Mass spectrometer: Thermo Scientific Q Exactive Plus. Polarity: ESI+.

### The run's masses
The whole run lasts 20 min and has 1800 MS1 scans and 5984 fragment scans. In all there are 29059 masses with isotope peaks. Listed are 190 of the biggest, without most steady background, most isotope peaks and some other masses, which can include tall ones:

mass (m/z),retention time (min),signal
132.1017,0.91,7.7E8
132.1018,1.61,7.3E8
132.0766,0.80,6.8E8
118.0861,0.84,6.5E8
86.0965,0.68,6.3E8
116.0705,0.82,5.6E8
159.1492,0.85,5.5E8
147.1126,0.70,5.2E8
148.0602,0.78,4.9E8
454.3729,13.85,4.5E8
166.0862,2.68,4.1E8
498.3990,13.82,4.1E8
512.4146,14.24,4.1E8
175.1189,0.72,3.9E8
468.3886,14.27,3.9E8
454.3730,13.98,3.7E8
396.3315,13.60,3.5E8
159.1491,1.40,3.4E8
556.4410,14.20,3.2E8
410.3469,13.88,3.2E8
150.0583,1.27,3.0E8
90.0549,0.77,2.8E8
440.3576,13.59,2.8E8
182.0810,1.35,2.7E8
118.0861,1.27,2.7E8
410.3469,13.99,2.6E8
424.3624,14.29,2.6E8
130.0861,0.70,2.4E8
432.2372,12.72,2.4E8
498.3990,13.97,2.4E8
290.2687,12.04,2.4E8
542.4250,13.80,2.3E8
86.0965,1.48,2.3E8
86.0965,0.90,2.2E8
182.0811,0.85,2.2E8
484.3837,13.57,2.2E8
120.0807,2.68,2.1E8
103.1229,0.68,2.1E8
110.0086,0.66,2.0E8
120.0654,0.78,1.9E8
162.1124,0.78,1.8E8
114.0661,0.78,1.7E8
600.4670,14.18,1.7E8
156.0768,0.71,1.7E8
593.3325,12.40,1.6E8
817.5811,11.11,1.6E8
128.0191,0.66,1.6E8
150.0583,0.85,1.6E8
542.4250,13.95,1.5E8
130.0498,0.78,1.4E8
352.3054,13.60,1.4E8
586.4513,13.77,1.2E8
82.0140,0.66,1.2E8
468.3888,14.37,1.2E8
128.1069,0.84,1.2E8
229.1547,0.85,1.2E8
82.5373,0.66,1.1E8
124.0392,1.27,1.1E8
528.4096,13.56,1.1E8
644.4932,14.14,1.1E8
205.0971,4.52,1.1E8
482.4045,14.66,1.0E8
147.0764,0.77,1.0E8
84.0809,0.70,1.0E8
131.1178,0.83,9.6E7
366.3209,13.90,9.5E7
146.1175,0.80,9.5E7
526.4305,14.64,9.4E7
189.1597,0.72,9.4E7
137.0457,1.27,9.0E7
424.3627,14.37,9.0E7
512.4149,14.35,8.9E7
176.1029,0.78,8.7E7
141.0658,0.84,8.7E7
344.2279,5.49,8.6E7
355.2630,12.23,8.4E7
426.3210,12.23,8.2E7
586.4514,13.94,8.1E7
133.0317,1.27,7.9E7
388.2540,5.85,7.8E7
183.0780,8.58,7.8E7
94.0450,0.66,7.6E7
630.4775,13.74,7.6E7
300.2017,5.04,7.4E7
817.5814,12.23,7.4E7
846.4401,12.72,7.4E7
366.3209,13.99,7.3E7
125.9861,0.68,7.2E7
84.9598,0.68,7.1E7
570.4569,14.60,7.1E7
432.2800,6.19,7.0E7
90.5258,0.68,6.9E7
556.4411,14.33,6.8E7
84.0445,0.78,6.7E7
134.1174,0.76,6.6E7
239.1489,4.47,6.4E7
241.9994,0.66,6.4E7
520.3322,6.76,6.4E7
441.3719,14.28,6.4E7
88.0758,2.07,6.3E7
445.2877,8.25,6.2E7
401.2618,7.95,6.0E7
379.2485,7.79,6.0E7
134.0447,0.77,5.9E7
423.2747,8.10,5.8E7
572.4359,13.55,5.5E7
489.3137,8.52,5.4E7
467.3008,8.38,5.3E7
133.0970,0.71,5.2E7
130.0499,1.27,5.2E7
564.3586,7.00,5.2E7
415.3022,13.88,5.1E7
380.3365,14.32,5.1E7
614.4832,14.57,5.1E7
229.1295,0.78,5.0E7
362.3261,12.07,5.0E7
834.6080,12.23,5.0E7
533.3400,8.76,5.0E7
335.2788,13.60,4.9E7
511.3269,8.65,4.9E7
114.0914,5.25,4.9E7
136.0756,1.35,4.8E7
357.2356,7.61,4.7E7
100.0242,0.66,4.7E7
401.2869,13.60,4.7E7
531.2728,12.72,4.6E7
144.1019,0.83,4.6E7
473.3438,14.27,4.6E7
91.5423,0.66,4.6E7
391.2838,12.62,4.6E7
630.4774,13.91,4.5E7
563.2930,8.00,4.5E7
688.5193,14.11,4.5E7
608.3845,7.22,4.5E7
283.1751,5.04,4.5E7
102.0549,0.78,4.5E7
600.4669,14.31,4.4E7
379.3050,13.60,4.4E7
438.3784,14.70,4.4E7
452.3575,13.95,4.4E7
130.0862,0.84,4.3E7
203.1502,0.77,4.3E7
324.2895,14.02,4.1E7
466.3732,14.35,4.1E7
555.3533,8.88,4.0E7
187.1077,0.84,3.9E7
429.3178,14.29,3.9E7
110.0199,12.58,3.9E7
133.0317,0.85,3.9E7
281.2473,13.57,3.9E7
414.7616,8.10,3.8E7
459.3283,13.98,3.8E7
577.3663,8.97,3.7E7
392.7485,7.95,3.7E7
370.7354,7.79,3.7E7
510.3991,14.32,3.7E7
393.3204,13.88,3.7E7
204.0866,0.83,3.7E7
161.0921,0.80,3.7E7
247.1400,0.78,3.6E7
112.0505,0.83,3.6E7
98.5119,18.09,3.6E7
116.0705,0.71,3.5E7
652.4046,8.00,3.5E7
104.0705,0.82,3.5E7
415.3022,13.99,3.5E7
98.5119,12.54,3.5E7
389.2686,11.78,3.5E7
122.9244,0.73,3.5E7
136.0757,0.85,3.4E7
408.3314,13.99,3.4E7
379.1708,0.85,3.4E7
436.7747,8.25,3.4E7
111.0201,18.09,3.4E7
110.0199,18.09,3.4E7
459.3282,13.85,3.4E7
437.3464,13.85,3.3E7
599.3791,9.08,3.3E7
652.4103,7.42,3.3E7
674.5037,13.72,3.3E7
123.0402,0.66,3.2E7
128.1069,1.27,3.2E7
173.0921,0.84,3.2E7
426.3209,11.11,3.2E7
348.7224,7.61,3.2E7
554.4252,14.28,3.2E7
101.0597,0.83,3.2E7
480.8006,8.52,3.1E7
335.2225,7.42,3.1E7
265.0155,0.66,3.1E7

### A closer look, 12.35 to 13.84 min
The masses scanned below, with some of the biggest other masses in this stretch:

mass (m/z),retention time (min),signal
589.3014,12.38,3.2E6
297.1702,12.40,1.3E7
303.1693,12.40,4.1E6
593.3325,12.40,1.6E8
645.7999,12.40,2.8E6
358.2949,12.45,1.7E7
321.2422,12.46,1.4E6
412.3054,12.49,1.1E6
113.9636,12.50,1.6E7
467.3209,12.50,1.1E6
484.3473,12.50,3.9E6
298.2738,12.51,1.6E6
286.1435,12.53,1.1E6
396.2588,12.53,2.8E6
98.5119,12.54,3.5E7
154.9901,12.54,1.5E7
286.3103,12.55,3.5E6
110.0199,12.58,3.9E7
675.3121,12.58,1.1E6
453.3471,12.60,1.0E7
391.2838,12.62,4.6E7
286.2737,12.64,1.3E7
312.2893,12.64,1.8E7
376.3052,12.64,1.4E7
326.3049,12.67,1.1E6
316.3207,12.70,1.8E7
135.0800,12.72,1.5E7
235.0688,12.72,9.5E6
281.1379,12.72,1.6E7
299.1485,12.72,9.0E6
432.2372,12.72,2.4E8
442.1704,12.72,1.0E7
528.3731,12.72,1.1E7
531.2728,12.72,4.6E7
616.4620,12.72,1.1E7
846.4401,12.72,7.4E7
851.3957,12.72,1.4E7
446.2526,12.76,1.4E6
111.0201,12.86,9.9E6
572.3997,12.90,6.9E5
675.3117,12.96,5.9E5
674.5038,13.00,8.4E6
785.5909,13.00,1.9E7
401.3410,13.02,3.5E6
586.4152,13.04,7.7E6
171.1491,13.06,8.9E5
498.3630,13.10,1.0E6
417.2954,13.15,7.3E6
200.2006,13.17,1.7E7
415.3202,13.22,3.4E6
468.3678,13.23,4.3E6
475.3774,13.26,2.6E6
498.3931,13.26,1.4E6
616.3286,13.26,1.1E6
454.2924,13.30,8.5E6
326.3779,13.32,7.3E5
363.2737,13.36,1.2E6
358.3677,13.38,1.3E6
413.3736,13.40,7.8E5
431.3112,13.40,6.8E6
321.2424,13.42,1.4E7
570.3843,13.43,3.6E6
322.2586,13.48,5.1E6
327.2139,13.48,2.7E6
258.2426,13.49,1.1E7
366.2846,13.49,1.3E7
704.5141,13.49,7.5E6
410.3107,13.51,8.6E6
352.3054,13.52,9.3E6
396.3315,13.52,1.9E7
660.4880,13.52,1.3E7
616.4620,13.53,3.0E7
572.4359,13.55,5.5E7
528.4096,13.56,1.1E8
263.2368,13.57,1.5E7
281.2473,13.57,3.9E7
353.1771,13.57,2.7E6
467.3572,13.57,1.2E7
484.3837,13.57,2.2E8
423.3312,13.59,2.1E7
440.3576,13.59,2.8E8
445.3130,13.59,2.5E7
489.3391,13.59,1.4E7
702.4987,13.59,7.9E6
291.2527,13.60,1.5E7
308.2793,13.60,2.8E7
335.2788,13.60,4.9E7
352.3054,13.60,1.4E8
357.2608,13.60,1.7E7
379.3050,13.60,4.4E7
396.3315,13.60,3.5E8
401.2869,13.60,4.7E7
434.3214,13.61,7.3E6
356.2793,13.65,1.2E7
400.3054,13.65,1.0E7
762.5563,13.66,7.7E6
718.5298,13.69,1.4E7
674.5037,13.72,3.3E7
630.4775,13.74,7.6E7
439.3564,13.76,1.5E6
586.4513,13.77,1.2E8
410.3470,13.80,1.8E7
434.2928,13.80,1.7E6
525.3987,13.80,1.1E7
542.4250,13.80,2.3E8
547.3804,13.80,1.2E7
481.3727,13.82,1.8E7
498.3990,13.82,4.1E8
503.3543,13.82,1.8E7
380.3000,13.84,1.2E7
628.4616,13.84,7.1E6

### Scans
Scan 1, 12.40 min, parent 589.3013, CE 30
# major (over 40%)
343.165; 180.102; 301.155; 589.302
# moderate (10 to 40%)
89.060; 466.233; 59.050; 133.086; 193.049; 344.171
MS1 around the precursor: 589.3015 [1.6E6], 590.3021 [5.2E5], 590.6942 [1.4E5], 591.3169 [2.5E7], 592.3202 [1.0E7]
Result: Best ion formula, uncertain: C33H41N4O6+. The call may need more than this one scan.
Fragment ions: 59.050 C3H7O+; 180.102 C10H14NO2+; 193.049 C10H9O4+; 301.155 C17H21N2O3+; 343.165 C19H23N2O4+; 466.233 C26H32N3O5+; 589.302 C33H41N4O6+ (precursor)
Structure candidates for C33H40N4O6 [M+H]+, most likely first: C=CC1=C(C)C(CC2=NC(=Cc3[nH]c(CC4NC(=O)C(C)=C4CC)c(C)c3CCC(=O)O)C(CCC(=O)O)=C2C)NC1=O 29%; none of these 71%

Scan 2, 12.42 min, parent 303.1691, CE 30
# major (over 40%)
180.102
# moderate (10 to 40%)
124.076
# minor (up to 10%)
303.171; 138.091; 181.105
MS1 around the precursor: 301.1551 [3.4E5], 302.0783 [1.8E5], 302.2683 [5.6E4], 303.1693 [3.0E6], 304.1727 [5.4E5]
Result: Best ion formula, uncertain: C17H23N2O3+.
Fragment ions: 124.076 C7H10NO+; 138.091 C8H12NO+; 180.102 C10H14NO2+; 303.171 C17H23N2O3+ (precursor)

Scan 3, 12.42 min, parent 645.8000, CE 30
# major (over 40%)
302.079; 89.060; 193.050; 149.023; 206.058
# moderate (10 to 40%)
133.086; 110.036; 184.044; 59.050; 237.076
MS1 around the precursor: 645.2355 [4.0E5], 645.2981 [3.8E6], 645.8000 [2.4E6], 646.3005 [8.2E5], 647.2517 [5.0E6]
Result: Low-mass fragments fit 89.060 C4H9O2+, 59.050 C3H7O+. The spectrum may be mixed.

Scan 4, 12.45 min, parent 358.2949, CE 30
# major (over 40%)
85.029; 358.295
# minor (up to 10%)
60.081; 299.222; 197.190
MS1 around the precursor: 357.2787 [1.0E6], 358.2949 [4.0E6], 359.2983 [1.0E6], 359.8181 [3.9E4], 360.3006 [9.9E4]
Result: [M+H]+ of CAR 13:0, C20H39NO4 (rule-based lipid annotation).
Fragment ions: 60.081 C3H10N+; 85.029 C4H5O2+; 299.222 C17H31O4+ (C3H9N lost); 358.295 C20H40NO4+ (precursor)

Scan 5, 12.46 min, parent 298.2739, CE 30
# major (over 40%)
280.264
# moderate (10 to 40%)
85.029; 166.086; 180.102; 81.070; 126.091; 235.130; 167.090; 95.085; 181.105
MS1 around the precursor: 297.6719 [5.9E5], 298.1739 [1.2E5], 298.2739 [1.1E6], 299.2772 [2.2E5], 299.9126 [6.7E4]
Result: C18H36NO2+; most likely C18H35NO2 as [M+H]+. No structure assigned.
Fragment ions: 81.070 C6H9+; 85.029 C4H5O2+; 95.085 C7H11+; 126.091 C7H12NO+; 280.264 C18H34NO+ (H2O lost)

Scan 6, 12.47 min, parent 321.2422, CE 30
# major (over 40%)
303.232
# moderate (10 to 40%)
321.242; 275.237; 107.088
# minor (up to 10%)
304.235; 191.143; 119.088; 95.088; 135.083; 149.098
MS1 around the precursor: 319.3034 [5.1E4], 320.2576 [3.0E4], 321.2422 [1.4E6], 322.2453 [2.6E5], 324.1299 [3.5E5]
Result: Tentatively 12,15-Epoxy-13,14-dimethyloctadeca-12,14,16-trienoic acid, CC=Cc1oc(CCCCCCCCCCC(=O)O)c(C)c1C or a related isomer (C20H32O3, [M+H]+).
Fragment ions: 191.143 C13H19O+; 275.237 C19H31O+ (CH2O2 lost); 303.232 C20H31O2+ (H2O lost); 321.242 C20H33O3+ (precursor)

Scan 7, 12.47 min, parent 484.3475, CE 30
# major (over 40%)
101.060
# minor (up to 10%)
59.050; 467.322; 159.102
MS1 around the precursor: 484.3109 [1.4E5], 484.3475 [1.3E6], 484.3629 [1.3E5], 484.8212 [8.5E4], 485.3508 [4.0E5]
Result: C23H50NO9+; most likely C23H46O9 as [M+NH4]+. No structure assigned.
Fragment ions: 59.050 C3H7O+; 101.060 C5H9O2+; 467.322 C23H47O9+ (NH3 lost)
Structure candidates for C23H46O9 [M+NH4]+, most likely first: CC(=O)OC(C)COC(C)COC(C)COC(C)COC(C)COC(C)COC(C)CO (in silico) 10%; CC(=O)OCC(C)OCC(C)OCC(C)OCC(C)OCC(C)OCC(C)OCC(C)O (in silico) 9%; none of these 81%

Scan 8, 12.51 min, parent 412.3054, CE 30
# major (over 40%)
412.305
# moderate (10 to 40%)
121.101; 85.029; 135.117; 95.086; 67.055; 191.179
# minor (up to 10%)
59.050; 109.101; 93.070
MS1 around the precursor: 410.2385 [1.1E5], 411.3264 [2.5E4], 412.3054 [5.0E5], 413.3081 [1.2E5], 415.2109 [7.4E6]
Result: acylcarnitine; CAR 16:2;O; C23H41NO5; [M+H]+.
Fragment ions: 59.050 C3H7O+; 67.055 C5H7+; 85.029 C4H5O2+; 93.070 C7H9+; 95.086 C7H11+; 109.101 C8H13+; 121.101 C9H13+; 135.117 C10H15+; 191.179 C14H23+; 412.305 C23H42NO5+ (precursor)

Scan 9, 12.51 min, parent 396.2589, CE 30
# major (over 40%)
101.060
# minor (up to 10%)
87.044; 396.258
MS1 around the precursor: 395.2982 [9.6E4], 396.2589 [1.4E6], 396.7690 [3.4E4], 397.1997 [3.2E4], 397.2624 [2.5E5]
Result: C18H38NO8+; most likely C18H34O8 as [M+NH4]+. No structure assigned.
Fragment ions: 87.044 C4H7O2+; 101.060 C5H9O2+; 396.258 C18H38NO8+ (precursor)

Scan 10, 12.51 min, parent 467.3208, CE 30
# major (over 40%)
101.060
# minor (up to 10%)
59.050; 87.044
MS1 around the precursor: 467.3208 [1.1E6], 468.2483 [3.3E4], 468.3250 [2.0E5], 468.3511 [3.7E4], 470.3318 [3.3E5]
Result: Comes out with scan 7, and together they fit one molecule, C23H46O9, as [M+NH4]+ there and [M+H]+ here. So this ion is probably C23H47O9+.
Fragment ions: 59.050 C3H7O+; 101.060 C5H9O2+
Structure candidates for C23H46O9 [M+H]+, most likely first: CC(=O)OC(C)COC(C)COC(C)COC(C)COC(C)COC(C)COC(C)CO (in silico) 10%; CC(=O)OCC(C)OCC(C)OCC(C)OCC(C)OCC(C)OCC(C)OCC(C)O (in silico) 4%; none of these 86%

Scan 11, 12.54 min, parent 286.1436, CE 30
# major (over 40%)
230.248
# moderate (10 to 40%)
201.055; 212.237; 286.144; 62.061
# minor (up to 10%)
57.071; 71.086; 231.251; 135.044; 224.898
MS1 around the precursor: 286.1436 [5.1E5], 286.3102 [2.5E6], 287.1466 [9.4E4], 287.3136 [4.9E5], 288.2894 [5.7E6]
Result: The ion is C17H20NO3+. The spectrum may be mixed.

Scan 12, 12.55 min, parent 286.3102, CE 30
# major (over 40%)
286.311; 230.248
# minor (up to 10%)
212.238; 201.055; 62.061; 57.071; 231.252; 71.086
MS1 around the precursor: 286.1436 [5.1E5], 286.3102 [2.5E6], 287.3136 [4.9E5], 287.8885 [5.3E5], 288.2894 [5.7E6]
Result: C18H40NO+; most likely C18H39NO as [M+H]+. No structure assigned.
Fragment ions: 57.071 C4H9+; 62.061 C2H8NO+; 71.086 C5H11+; 212.238 C14H30N+ (C4H10O lost); 230.248 C14H32NO+ (C4H8 lost); 286.311 C18H40NO+ (precursor)

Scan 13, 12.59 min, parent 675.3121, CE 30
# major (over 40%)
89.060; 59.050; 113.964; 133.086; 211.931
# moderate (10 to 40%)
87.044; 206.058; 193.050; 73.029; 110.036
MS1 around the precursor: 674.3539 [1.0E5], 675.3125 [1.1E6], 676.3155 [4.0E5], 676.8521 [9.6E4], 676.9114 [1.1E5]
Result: Low-mass fragments fit 89.060 C4H9O2+, 87.044 C4H7O2+, 73.029 C3H5O2+, 59.050 C3H7O+.

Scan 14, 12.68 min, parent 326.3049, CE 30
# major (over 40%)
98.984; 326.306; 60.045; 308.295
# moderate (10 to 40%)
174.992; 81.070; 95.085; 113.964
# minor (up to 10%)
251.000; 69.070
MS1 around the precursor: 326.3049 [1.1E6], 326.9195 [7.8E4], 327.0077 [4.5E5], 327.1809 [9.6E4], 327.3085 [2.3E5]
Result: C20H40NO2+; most likely C20H39NO2 as [M+H]+. No structure assigned.

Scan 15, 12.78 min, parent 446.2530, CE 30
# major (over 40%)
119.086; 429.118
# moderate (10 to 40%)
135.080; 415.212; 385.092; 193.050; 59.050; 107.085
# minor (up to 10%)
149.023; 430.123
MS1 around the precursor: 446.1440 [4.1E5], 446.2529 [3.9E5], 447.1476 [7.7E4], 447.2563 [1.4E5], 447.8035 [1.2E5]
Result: Best ion formula, uncertain: C25H36NO6+. The spectrum may be mixed.
Fragment ions: 59.050 C3H7O+; 107.085 C8H11+; 119.086 C9H11+; 135.080 C9H11O+; 149.023 C8H5O3+; 193.050 C10H9O4+; 415.212 C24H31O6+ (CH5N lost)

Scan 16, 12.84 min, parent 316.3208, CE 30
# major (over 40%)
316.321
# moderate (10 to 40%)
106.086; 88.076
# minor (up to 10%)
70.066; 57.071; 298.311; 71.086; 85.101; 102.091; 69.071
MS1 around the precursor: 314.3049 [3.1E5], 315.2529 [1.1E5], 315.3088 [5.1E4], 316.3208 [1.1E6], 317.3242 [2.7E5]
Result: The ion is C19H42NO2+.
Fragment ions: 57.071 C4H9+; 71.086 C5H11+; 85.101 C6H13+; 298.311 C19H40NO+ (H2O lost); 316.321 C19H42NO2+ (precursor)

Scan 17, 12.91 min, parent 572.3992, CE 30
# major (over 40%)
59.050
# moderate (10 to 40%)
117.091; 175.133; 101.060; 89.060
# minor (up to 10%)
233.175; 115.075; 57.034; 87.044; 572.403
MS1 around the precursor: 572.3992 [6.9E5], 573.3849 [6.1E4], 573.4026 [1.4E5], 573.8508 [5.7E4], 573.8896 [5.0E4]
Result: Best ion formula, uncertain: C27H58NO11+.
Fragment ions: 57.034 C3H5O+; 59.050 C3H7O+; 87.044 C4H7O2+; 89.060 C4H9O2+; 101.060 C5H9O2+; 115.075 C6H11O2+; 117.091 C6H13O2+; 175.133 C9H19O3+; 233.175 C12H25O4+; 572.403 C27H58NO11+ (precursor)

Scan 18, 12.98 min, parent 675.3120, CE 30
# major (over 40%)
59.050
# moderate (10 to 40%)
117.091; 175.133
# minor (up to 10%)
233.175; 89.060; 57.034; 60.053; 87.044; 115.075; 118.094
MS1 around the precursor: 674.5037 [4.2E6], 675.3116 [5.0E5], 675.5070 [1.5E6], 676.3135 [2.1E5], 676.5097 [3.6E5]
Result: Low-mass fragments fit 117.091 C6H13O2+, 89.060 C4H9O2+, 59.050 C3H7O+, 57.034 C3H5O+. Candidate ion formulas, none certain: C34H47N2O12+ 0.23. The spectrum may be mixed.

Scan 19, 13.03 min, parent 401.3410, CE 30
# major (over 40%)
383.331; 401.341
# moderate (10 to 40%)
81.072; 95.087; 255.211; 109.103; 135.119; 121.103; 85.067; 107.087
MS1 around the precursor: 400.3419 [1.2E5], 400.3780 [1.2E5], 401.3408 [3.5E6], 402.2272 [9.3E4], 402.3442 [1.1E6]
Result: Likely 5beta-cholestane-3alpha,7alpha,12alpha,26-tetrol, CC(CO)CCCC(C)C1CCC2C3C(O)CC4CC(O)CCC4(C)C3CC(O)C12C or a close isomer (C27H48O4, [M+H-2H2O]+). Class: Steroids and steroid derivatives.
Fragment ions: 255.211 C19H27+; 383.331 C27H43O+ (H2O lost); 401.341 C27H45O2+ (precursor)
Structure candidates for C27H48O4 [M+H-2H2O]+, most likely first: 5beta-cholestane-3alpha,7alpha,12alpha,26-tetrol, CC(CO)CCCC(C)C1CCC2C3C(O)CC4CC(O)CCC4(C)C3CC(O)C12C 12%; none of these 88%

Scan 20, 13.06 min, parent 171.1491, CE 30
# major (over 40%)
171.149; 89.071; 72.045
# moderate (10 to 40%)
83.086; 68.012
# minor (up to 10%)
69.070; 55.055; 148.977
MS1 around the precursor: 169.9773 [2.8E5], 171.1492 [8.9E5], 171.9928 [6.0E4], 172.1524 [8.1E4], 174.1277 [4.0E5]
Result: C9H19N2O+; most likely C9H18N2O as [M+H]+. No structure assigned.
Fragment ions: 55.055 C4H7+; 69.070 C5H9+; 72.045 C3H6NO+ (C6H13N lost); 83.086 C6H11+ (C3H8N2O lost); 89.071 C3H9N2O+ (C6H10 lost); 171.149 C9H19N2O+ (precursor)
Structure candidates for C9H18N2O [M+H]+, most likely first: 3-Cyclohexyl-1,1-dimethylurea, CN(C)C(=O)NC1CCCCC1 28%; none of these 72%

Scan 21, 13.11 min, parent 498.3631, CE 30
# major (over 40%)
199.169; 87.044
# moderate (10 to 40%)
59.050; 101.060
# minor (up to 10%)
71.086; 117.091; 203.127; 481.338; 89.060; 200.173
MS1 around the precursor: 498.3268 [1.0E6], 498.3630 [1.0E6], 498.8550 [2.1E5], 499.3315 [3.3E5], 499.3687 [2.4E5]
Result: Best ion formula, uncertain: C24H52NO9+. The call may need more than this one scan. The spectrum may be mixed.
Fragment ions: 59.050 C3H7O+; 71.086 C5H11+; 87.044 C4H7O2+; 89.060 C4H9O2+; 101.060 C5H9O2+; 117.091 C6H13O2+; 199.169 C12H23O2+; 203.127 C10H19O4+; 481.338 C24H49O9+ (NH3 lost)

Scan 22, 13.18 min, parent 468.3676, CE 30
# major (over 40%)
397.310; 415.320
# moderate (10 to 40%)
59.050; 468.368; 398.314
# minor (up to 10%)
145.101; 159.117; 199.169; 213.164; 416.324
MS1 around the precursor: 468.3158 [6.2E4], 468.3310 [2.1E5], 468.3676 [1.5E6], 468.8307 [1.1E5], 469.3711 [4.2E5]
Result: Putatively trihydroxycholestanoic acid (C27H46O5, [M+NH4]+): C1C(O)C2C(CC(O)C3(C)C(C(C)CCCC(C)C(=O)O)CCC23)C2(C)CCC(O)CC12. Compound class: Lipids and lipid-like molecules > Steroids and steroid derivatives.
Fragment ions: 145.101 C11H13+; 159.117 C12H15+; 213.164 C16H21+; 397.310 C27H41O2+; 415.320 C27H43O3+ (2 H2O + NH3 lost); 468.368 C27H50NO5+ (precursor)

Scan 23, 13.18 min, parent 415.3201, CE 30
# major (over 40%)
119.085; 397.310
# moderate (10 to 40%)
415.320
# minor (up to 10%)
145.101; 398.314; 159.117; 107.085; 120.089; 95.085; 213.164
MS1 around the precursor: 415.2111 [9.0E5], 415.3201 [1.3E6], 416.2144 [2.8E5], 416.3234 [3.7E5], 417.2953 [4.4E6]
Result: Appears at about the same time as scan 22, and the two masses fit one molecule, C27H46O5, as [M+NH4]+ there and [M+H-2H2O]+ here. The ion is then C27H43O3+.
Fragment ions: 107.085 C8H11+; 119.085 C9H11+; 145.101 C11H13+; 159.117 C12H15+; 397.310 C27H41O2+ (H2O lost); 415.320 C27H43O3+ (precursor)

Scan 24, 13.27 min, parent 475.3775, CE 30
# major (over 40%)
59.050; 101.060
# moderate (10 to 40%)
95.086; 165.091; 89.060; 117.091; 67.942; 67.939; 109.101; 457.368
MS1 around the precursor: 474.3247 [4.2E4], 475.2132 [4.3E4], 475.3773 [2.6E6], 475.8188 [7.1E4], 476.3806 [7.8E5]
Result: C30H51O4+; most likely C30H50O4 as [M+H]+. No structure assigned.
Fragment ions: 59.050 C3H7O+; 95.086 C7H11+; 101.060 C5H9O2+; 109.101 C8H13+; 117.091 C6H13O2+; 165.091 C10H13O2+; 457.368 C30H49O3+ (H2O lost)

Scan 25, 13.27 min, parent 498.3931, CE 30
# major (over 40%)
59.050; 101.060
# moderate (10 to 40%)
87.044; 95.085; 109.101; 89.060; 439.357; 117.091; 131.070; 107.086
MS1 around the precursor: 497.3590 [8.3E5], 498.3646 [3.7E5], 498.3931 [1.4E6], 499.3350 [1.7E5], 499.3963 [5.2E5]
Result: Low-mass fragments fit 117.091 C6H13O2+, 109.101 C8H13+, 107.086 C8H11+, 101.060 C5H9O2+, 95.085 C7H11+, 89.060 C4H9O2+, 87.044 C4H7O2+, 59.050 C3H7O+.

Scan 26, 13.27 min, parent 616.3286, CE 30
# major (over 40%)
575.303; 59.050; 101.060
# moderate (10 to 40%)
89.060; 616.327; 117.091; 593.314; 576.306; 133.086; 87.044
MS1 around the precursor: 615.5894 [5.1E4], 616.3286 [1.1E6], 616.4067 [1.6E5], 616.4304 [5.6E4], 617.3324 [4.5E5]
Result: Low-mass fragments fit 117.091 C6H13O2+, 101.060 C5H9O2+, 89.060 C4H9O2+, 87.044 C4H7O2+, 59.050 C3H7O+.

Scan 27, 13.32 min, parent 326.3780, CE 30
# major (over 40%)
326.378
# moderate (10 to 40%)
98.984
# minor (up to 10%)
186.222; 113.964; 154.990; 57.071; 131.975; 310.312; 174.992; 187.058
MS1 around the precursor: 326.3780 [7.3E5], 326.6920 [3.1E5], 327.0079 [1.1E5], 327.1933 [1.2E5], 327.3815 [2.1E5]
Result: Best ion formula, uncertain: C22H48N+.

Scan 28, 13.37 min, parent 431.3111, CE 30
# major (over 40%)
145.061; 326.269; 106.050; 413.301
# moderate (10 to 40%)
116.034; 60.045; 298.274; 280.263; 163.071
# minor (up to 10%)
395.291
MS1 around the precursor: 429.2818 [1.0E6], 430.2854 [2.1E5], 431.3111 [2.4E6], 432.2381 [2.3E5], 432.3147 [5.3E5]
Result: C22H43N2O6+; most likely C22H42N2O6 as [M+H]+. No structure assigned. Class: Carboxylic acids and derivatives.
Fragment ions: 60.045 C2H6NO+; 106.050 C3H8NO3+; 116.034 C4H6NO3+; 145.061 C5H9N2O3+; 163.071 C5H11N2O4+; 280.263 C18H34NO+; 298.274 C18H36NO2+; 326.269 C19H36NO3+; 395.291 C22H39N2O4+ (2 H2O lost); 413.301 C22H41N2O5+ (H2O lost)

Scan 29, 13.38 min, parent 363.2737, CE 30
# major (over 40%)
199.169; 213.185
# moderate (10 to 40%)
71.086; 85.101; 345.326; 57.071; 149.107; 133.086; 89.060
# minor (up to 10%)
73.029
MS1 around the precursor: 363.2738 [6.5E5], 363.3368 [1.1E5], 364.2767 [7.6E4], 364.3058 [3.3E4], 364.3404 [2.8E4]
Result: C19H39O6+; most likely C19H38O6 as [M+H]+. No structure assigned. Class: Fatty Acyls.
Fragment ions: 57.071 C4H9+; 71.086 C5H11+; 73.029 C3H5O2+; 85.101 C6H13+; 89.060 C4H9O2+; 199.169 C12H23O2+; 213.185 C13H25O2+

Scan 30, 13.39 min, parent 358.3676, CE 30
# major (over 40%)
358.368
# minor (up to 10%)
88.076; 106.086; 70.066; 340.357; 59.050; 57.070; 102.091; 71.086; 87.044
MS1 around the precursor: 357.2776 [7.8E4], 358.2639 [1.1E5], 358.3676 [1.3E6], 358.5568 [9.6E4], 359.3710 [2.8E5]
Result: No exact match. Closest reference: Lauryldiethanolamine, CCCCCCCCCCCCN(CCO)CCO ([M+H]+ 274.2741), shifted by +84.0939 (+C6H12). Likely C22H47NO2, observed as [M+H]+. The scaffold is a hypothesis.
Fragment ions: 57.070 C4H9+; 70.066 C4H8N+; 71.086 C5H11+; 88.076 C4H10NO+; 102.091 C5H12NO+; 106.086 C4H12NO2+; 340.357 C22H46NO+ (H2O lost); 358.368 C22H48NO2+ (precursor)

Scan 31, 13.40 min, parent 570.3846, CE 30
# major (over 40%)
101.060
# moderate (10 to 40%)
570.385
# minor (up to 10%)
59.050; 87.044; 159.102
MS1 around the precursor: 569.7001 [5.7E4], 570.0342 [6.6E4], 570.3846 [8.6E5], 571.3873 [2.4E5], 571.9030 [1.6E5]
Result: Best ion formula, uncertain: C27H56NO11+.
Fragment ions: 59.050 C3H7O+; 87.044 C4H7O2+; 101.060 C5H9O2+; 570.385 C27H56NO11+ (precursor)

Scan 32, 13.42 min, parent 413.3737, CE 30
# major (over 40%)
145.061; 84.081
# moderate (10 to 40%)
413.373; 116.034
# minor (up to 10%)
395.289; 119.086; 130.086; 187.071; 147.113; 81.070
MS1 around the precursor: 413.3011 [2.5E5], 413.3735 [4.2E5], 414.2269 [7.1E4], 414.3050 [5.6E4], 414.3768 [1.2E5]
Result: C24H49N2O3+; most likely C24H48N2O3 as [M+H]+. No structure assigned. Class: Carboxylic acids and derivatives.
Fragment ions: 84.081 C5H10N+; 116.034 C4H6NO3+; 119.086 C9H11+; 130.086 C6H12NO2+; 145.061 C5H9N2O3+; 147.113 C6H15N2O2+; 413.373 C24H49N2O3+ (precursor)
Structure candidates for C24H48N2O3 [M+H]+, most likely first: 2-amino-6-(octadecanoylamino)hexanoic acid, CCCCCCCCCCCCCCCCCC(=O)NCCCCC(N)C(=O)O 15%; Lys-C18:0, CCCCCCCCCCCCCCCCCC(=O)NC(CCCCN)C(=O)O 10%; none of these 75%

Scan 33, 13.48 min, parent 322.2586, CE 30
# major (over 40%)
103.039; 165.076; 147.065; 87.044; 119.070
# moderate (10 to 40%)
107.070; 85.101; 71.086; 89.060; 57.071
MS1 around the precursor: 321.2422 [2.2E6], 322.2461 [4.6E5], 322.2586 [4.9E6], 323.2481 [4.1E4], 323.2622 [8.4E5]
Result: C16H36NO5+; most likely C16H32O5 as [M+NH4]+. No structure assigned.
Fragment ions: 57.071 C4H9+; 71.086 C5H11+; 85.101 C6H13+; 87.044 C4H7O2+; 89.060 C4H9O2+; 103.039 C4H7O3+; 107.070 C4H11O3+; 119.070 C5H11O3+; 147.065 C6H11O4+; 165.076 C6H13O5+
Structure candidates for C16H32O5 [M+NH4]+, most likely first: 2-[2-(2-decoxyethoxy)ethoxy]acetic acid, CCCCCCCCCCOCCOCCOCC(=O)O (in silico) 13%; none of these 87%

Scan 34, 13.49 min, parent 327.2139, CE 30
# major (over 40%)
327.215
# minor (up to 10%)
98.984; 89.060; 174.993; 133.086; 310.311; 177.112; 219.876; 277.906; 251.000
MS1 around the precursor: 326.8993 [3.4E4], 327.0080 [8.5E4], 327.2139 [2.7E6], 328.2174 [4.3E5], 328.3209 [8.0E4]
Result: Elutes with scan 33, and the two masses fit one molecule, C16H32O5, as [M+NH4]+ there and [M+Na]+ here. The ion is then C16H32NaO5+.
Fragment ions: 89.060 C4H9O2+; 177.112 C8H17O4+; 327.215 C16H32NaO5+ (precursor)

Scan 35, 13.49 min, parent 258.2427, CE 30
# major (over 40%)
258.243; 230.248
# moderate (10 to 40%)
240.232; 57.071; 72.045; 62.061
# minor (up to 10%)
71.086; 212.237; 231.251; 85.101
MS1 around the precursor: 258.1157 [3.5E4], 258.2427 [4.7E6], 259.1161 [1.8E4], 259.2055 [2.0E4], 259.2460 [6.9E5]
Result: C15H32NO2+; most likely C15H31NO2 as [M+H]+. No structure assigned. Class: Carboxylic acids and derivatives.
Fragment ions: 57.071 C4H9+; 62.061 C2H8NO+; 71.086 C5H11+; 72.045 C3H6NO+; 85.101 C6H13+; 212.237 C14H30N+ (CH2O2 lost); 230.248 C14H32NO+ (CO lost); 240.232 C15H30NO+ (H2O lost); 258.243 C15H32NO2+ (precursor)
Structure candidates for C15H31NO2 [M+H]+, most likely first: CCCCCCCCCCCCN(C=O)CCO (in silico) 20%; none of these 80%

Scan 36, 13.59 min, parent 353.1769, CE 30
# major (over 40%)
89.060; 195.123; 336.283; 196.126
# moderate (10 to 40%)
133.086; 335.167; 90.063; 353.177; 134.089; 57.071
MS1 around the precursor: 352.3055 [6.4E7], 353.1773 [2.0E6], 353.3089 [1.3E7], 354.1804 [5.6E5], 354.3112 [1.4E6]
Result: Losses from the precursor: H2O to 335.167. Low-mass fragments fit 89.060 C4H9O2+, 57.071 C4H9+. The spectrum may be mixed.

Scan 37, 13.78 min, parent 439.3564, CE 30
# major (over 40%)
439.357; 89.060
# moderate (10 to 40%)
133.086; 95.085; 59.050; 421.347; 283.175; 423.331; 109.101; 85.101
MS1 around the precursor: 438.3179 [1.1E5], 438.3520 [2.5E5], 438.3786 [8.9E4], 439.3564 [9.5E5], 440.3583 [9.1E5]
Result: Losses from the precursor: H2O to 421.347. Low-mass fragments fit 109.101 C8H13+, 95.085 C7H11+, 89.060 C4H9O2+, 85.101 C6H13+, 59.050 C3H7O+.

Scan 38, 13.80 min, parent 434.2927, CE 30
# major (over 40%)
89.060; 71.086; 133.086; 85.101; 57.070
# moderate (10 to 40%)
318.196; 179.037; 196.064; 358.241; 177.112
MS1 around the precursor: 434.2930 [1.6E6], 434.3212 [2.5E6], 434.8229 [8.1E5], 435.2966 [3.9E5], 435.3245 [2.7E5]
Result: Low-mass fragments fit 89.060 C4H9O2+, 85.101 C6H13+, 71.086 C5H11+, 57.070 C4H9+. Candidate ion formulas, none certain: C22H44NO5S+ 0.28. The spectrum may be mixed.

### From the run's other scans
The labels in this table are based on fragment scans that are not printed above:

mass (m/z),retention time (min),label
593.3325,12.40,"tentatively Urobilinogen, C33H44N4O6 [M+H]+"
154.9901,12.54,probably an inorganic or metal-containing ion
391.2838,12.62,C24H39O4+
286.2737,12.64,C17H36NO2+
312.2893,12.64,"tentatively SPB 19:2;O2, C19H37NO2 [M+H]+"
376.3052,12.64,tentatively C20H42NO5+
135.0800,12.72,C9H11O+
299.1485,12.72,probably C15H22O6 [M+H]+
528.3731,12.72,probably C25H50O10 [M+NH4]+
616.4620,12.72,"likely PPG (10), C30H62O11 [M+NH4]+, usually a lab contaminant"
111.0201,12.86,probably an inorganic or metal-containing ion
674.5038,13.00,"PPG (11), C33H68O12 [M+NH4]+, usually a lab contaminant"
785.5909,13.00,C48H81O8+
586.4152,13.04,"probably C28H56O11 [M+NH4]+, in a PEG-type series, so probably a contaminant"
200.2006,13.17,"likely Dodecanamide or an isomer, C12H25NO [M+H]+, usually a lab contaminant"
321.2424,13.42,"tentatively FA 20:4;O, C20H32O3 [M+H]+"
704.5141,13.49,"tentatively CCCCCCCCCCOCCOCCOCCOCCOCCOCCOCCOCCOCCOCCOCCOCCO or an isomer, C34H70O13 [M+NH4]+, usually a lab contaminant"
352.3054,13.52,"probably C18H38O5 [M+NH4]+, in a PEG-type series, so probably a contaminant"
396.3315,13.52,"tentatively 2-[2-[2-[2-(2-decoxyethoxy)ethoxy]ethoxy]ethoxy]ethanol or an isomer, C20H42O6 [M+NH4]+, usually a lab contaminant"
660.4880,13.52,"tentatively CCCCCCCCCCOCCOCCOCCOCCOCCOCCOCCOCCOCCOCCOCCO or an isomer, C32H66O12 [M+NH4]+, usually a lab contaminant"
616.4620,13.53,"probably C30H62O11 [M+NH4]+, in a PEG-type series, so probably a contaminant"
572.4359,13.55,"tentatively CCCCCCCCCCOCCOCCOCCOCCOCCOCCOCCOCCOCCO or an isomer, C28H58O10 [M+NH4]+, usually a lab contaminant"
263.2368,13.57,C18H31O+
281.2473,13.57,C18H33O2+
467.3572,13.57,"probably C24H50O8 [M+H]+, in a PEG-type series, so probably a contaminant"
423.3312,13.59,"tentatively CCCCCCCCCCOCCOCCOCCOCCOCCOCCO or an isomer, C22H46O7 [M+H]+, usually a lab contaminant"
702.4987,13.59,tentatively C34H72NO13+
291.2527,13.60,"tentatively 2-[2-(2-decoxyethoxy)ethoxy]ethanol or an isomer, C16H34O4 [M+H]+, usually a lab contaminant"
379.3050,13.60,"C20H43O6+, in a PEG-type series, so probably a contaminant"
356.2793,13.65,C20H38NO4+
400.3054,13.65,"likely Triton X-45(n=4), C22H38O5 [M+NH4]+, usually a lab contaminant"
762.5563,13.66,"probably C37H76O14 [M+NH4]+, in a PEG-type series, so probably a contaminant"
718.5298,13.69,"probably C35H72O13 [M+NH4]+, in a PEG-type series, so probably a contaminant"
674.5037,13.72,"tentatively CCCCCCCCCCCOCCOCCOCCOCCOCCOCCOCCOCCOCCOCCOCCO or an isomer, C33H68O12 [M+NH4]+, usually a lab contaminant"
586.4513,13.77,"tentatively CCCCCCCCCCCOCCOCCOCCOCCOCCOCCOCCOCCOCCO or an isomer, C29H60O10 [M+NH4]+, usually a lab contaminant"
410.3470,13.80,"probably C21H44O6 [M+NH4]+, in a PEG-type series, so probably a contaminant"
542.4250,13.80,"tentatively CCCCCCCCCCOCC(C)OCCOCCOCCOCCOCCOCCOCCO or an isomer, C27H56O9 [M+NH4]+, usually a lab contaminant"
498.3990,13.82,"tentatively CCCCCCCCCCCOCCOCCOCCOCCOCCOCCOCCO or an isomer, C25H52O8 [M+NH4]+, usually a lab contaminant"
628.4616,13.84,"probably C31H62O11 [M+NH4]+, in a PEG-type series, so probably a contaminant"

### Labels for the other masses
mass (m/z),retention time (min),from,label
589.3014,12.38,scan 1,tentatively C33H41N4O6+
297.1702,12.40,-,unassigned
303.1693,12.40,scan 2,tentatively C17H23N2O3+
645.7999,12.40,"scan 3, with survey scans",probably an isotope peak of 645.2981
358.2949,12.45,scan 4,"CAR 13:0, C20H39NO4 [M+H]+"
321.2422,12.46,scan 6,"tentatively 12,15-Epoxy-13,14-dimethyloctadeca-12,14,16-trienoic acid or an isomer, C20H32O3 [M+H]+"
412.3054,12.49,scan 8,"CAR 16:2;O, C23H41NO5 [M+H]+"
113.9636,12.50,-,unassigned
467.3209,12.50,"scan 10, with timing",probably [M+H]+ of the molecule that gives 484.3473 (C23H46O9)
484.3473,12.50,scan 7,probably C23H46O9 [M+NH4]+
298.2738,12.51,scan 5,probably C18H35NO2 [M+H]+
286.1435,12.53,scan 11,probably C17H20NO3+ (the spectrum may be mixed)
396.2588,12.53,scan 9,probably C18H34O8 [M+NH4]+
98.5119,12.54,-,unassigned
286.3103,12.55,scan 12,probably C18H39NO [M+H]+
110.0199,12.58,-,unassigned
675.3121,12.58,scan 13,unassigned
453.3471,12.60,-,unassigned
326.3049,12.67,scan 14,probably C20H39NO2 [M+H]+
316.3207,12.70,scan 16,C19H42NO2+
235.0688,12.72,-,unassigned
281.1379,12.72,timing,probably [M+H-H2O]+ of the molecule that gives 299.1485 (C15H22O6)
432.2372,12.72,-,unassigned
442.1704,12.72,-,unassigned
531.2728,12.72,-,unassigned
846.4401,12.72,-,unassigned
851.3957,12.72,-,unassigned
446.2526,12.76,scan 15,tentatively C25H36NO6+ (the spectrum may be mixed)
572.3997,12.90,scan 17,tentatively C27H58NO11+
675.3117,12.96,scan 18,unassigned
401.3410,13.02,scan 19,"likely 5beta-cholestane-3alpha,7alpha,12alpha,26-tetrol or an isomer, C27H48O4 [M+H-2H2O]+"
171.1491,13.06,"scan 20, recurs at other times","probably C9H18N2O [M+H]+ (perhaps background, or a peak's tail)"
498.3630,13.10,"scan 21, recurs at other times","tentatively C24H52NO9+ (the spectrum may be mixed) (perhaps background, or a peak's tail)"
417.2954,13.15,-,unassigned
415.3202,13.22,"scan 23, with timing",probably [M+H-2H2O]+ of the molecule that gives 468.3678 (putatively trihydroxycholestanoic acid)
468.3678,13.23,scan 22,"putatively trihydroxycholestanoic acid, C27H46O5 [M+NH4]+"
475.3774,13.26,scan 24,probably C30H50O4 [M+H]+
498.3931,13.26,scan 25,unassigned
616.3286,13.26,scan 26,unassigned
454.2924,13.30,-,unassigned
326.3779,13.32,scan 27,tentatively C22H48N+
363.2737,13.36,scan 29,probably C19H38O6 [M+H]+
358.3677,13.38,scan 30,probably C22H47NO2 [M+H]+
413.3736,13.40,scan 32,probably C24H48N2O3 [M+H]+
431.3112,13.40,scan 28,probably C22H42N2O6 [M+H]+
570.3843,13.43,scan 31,tentatively C27H56NO11+
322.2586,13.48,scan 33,"probably C16H32O5 [M+NH4]+, in a PEG-type series, so probably a contaminant"
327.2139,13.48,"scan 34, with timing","probably [M+Na]+ of the molecule that gives 322.2586 (C16H32O5), in a PEG-type series, so probably a contaminant"
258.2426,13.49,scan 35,probably C15H31NO2 [M+H]+
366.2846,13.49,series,"likely a PEG-type polymer or detergent, one of a series 44.026 Da apart in neutral mass"
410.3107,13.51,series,"likely a PEG-type polymer or detergent, one of a series 44.026 Da apart in neutral mass"
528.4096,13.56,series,"likely a PEG-type polymer or detergent, one of a series 44.026 Da apart in neutral mass"
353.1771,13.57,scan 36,unassigned
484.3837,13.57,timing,"probably [M+NH4]+ of the molecule that gives 467.3572 (C24H50O8), in a PEG-type series, so probably a contaminant"
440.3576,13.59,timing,"probably [M+NH4]+ of the molecule that gives 423.3312 (tentatively CCCCCCCCCCOCCOCCOCCOCCOCCOCCO or an isomer), usually a lab contaminant"
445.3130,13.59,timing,"probably [M+Na]+ of the molecule that gives 423.3312 (tentatively CCCCCCCCCCOCCOCCOCCOCCOCCOCCO or an isomer), usually a lab contaminant"
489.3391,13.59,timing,"probably [M+Na]+ of the molecule that gives 467.3572 (C24H50O8), in a PEG-type series, so probably a contaminant"
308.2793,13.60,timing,"probably [M+NH4]+ of the molecule that gives 291.2527 (tentatively 2-[2-(2-decoxyethoxy)ethoxy]ethanol or an isomer), usually a lab contaminant"
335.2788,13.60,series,"likely a PEG-type polymer or detergent, one of a series 44.026 Da apart in neutral mass"
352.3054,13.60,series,"likely a PEG-type polymer or detergent, one of a series 44.026 Da apart in neutral mass"
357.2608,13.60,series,"likely a PEG-type polymer or detergent, one of a series 44.026 Da apart in neutral mass"
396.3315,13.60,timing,"probably [M+NH4]+ of the molecule that gives 379.3050 (C20H42O6), in a PEG-type series, so probably a contaminant"
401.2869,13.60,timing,"probably [M+Na]+ of the molecule that gives 379.3050 (C20H42O6), in a PEG-type series, so probably a contaminant"
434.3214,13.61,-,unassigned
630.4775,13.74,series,"likely a PEG-type polymer or detergent, one of a series 44.026 Da apart in neutral mass"
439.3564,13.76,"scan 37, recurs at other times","unassigned (perhaps background, or a peak's tail)"
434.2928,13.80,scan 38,unassigned
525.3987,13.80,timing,"probably [M+H]+ of the molecule that gives 542.4250 (tentatively CCCCCCCCCCOCC(C)OCCOCCOCCOCCOCCOCCOCCO or an isomer), usually a lab contaminant"
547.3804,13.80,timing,"probably [M+Na]+ of the molecule that gives 542.4250 (tentatively CCCCCCCCCCOCC(C)OCCOCCOCCOCCOCCOCCOCCO or an isomer), usually a lab contaminant"
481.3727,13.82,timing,"probably [M+H]+ of the molecule that gives 498.3990 (tentatively CCCCCCCCCCCOCCOCCOCCOCCOCCOCCOCCO or an isomer), usually a lab contaminant"
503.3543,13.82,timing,"probably [M+Na]+ of the molecule that gives 498.3990 (tentatively CCCCCCCCCCCOCCOCCOCCOCCOCCOCCOCCO or an isomer), usually a lab contaminant"
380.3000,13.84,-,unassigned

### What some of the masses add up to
- At 12.50 min, 2 masses probably come from one molecule, C23H46O9: 484.3473 [M+NH4]+ and 467.3209 [M+H]+.
- At 12.72 min, 2 masses probably come from one molecule, C15H22O6: 299.1485 [M+H]+ and 281.1379 [M+H-H2O]+.
- At 13.23 min, 2 masses probably come from one molecule, putatively trihydroxycholestanoic acid (C27H46O5): 468.3678 [M+NH4]+ and 415.3202 [M+H-2H2O]+.
- At 13.48 min, 2 masses probably come from one molecule, C16H32O5, in a PEG-type series, so probably a contaminant: 322.2586 [M+NH4]+ and 327.2139 [M+Na]+.
- At 13.57 min, 3 masses probably come from one molecule, C24H50O8, in a PEG-type series, so probably a contaminant: 467.3572 [M+H]+, 489.3391 [M+Na]+ and 484.3837 [M+NH4]+.
- At 13.59 min, 3 masses probably come from one molecule, tentatively CCCCCCCCCCOCCOCCOCCOCCOCCOCCO or an isomer (C22H46O7), usually a lab contaminant: 423.3312 [M+H]+, 445.3130 [M+Na]+ and 440.3576 [M+NH4]+.
- At 13.60 min, 2 masses probably come from one molecule, tentatively 2-[2-(2-decoxyethoxy)ethoxy]ethanol or an isomer (C16H34O4), usually a lab contaminant: 291.2527 [M+H]+ and 308.2793 [M+NH4]+.
- At 13.60 min, 3 masses probably come from one molecule, C20H42O6, in a PEG-type series, so probably a contaminant: 379.3050 [M+H]+, 401.2869 [M+Na]+ and 396.3315 [M+NH4]+.
- At 13.80 min, 3 masses probably come from one molecule, tentatively CCCCCCCCCCOCC(C)OCCOCCOCCOCCOCCOCCOCCO or an isomer (C27H56O9), usually a lab contaminant: 542.4250 [M+NH4]+, 525.3987 [M+H]+ and 547.3804 [M+Na]+.
- At 13.82 min, 3 masses probably come from one molecule, tentatively CCCCCCCCCCCOCCOCCOCCOCCOCCOCCOCCO or an isomer (C25H52O8), usually a lab contaminant: 498.3990 [M+NH4]+, 481.3727 [M+H]+ and 503.3543 [M+Na]+.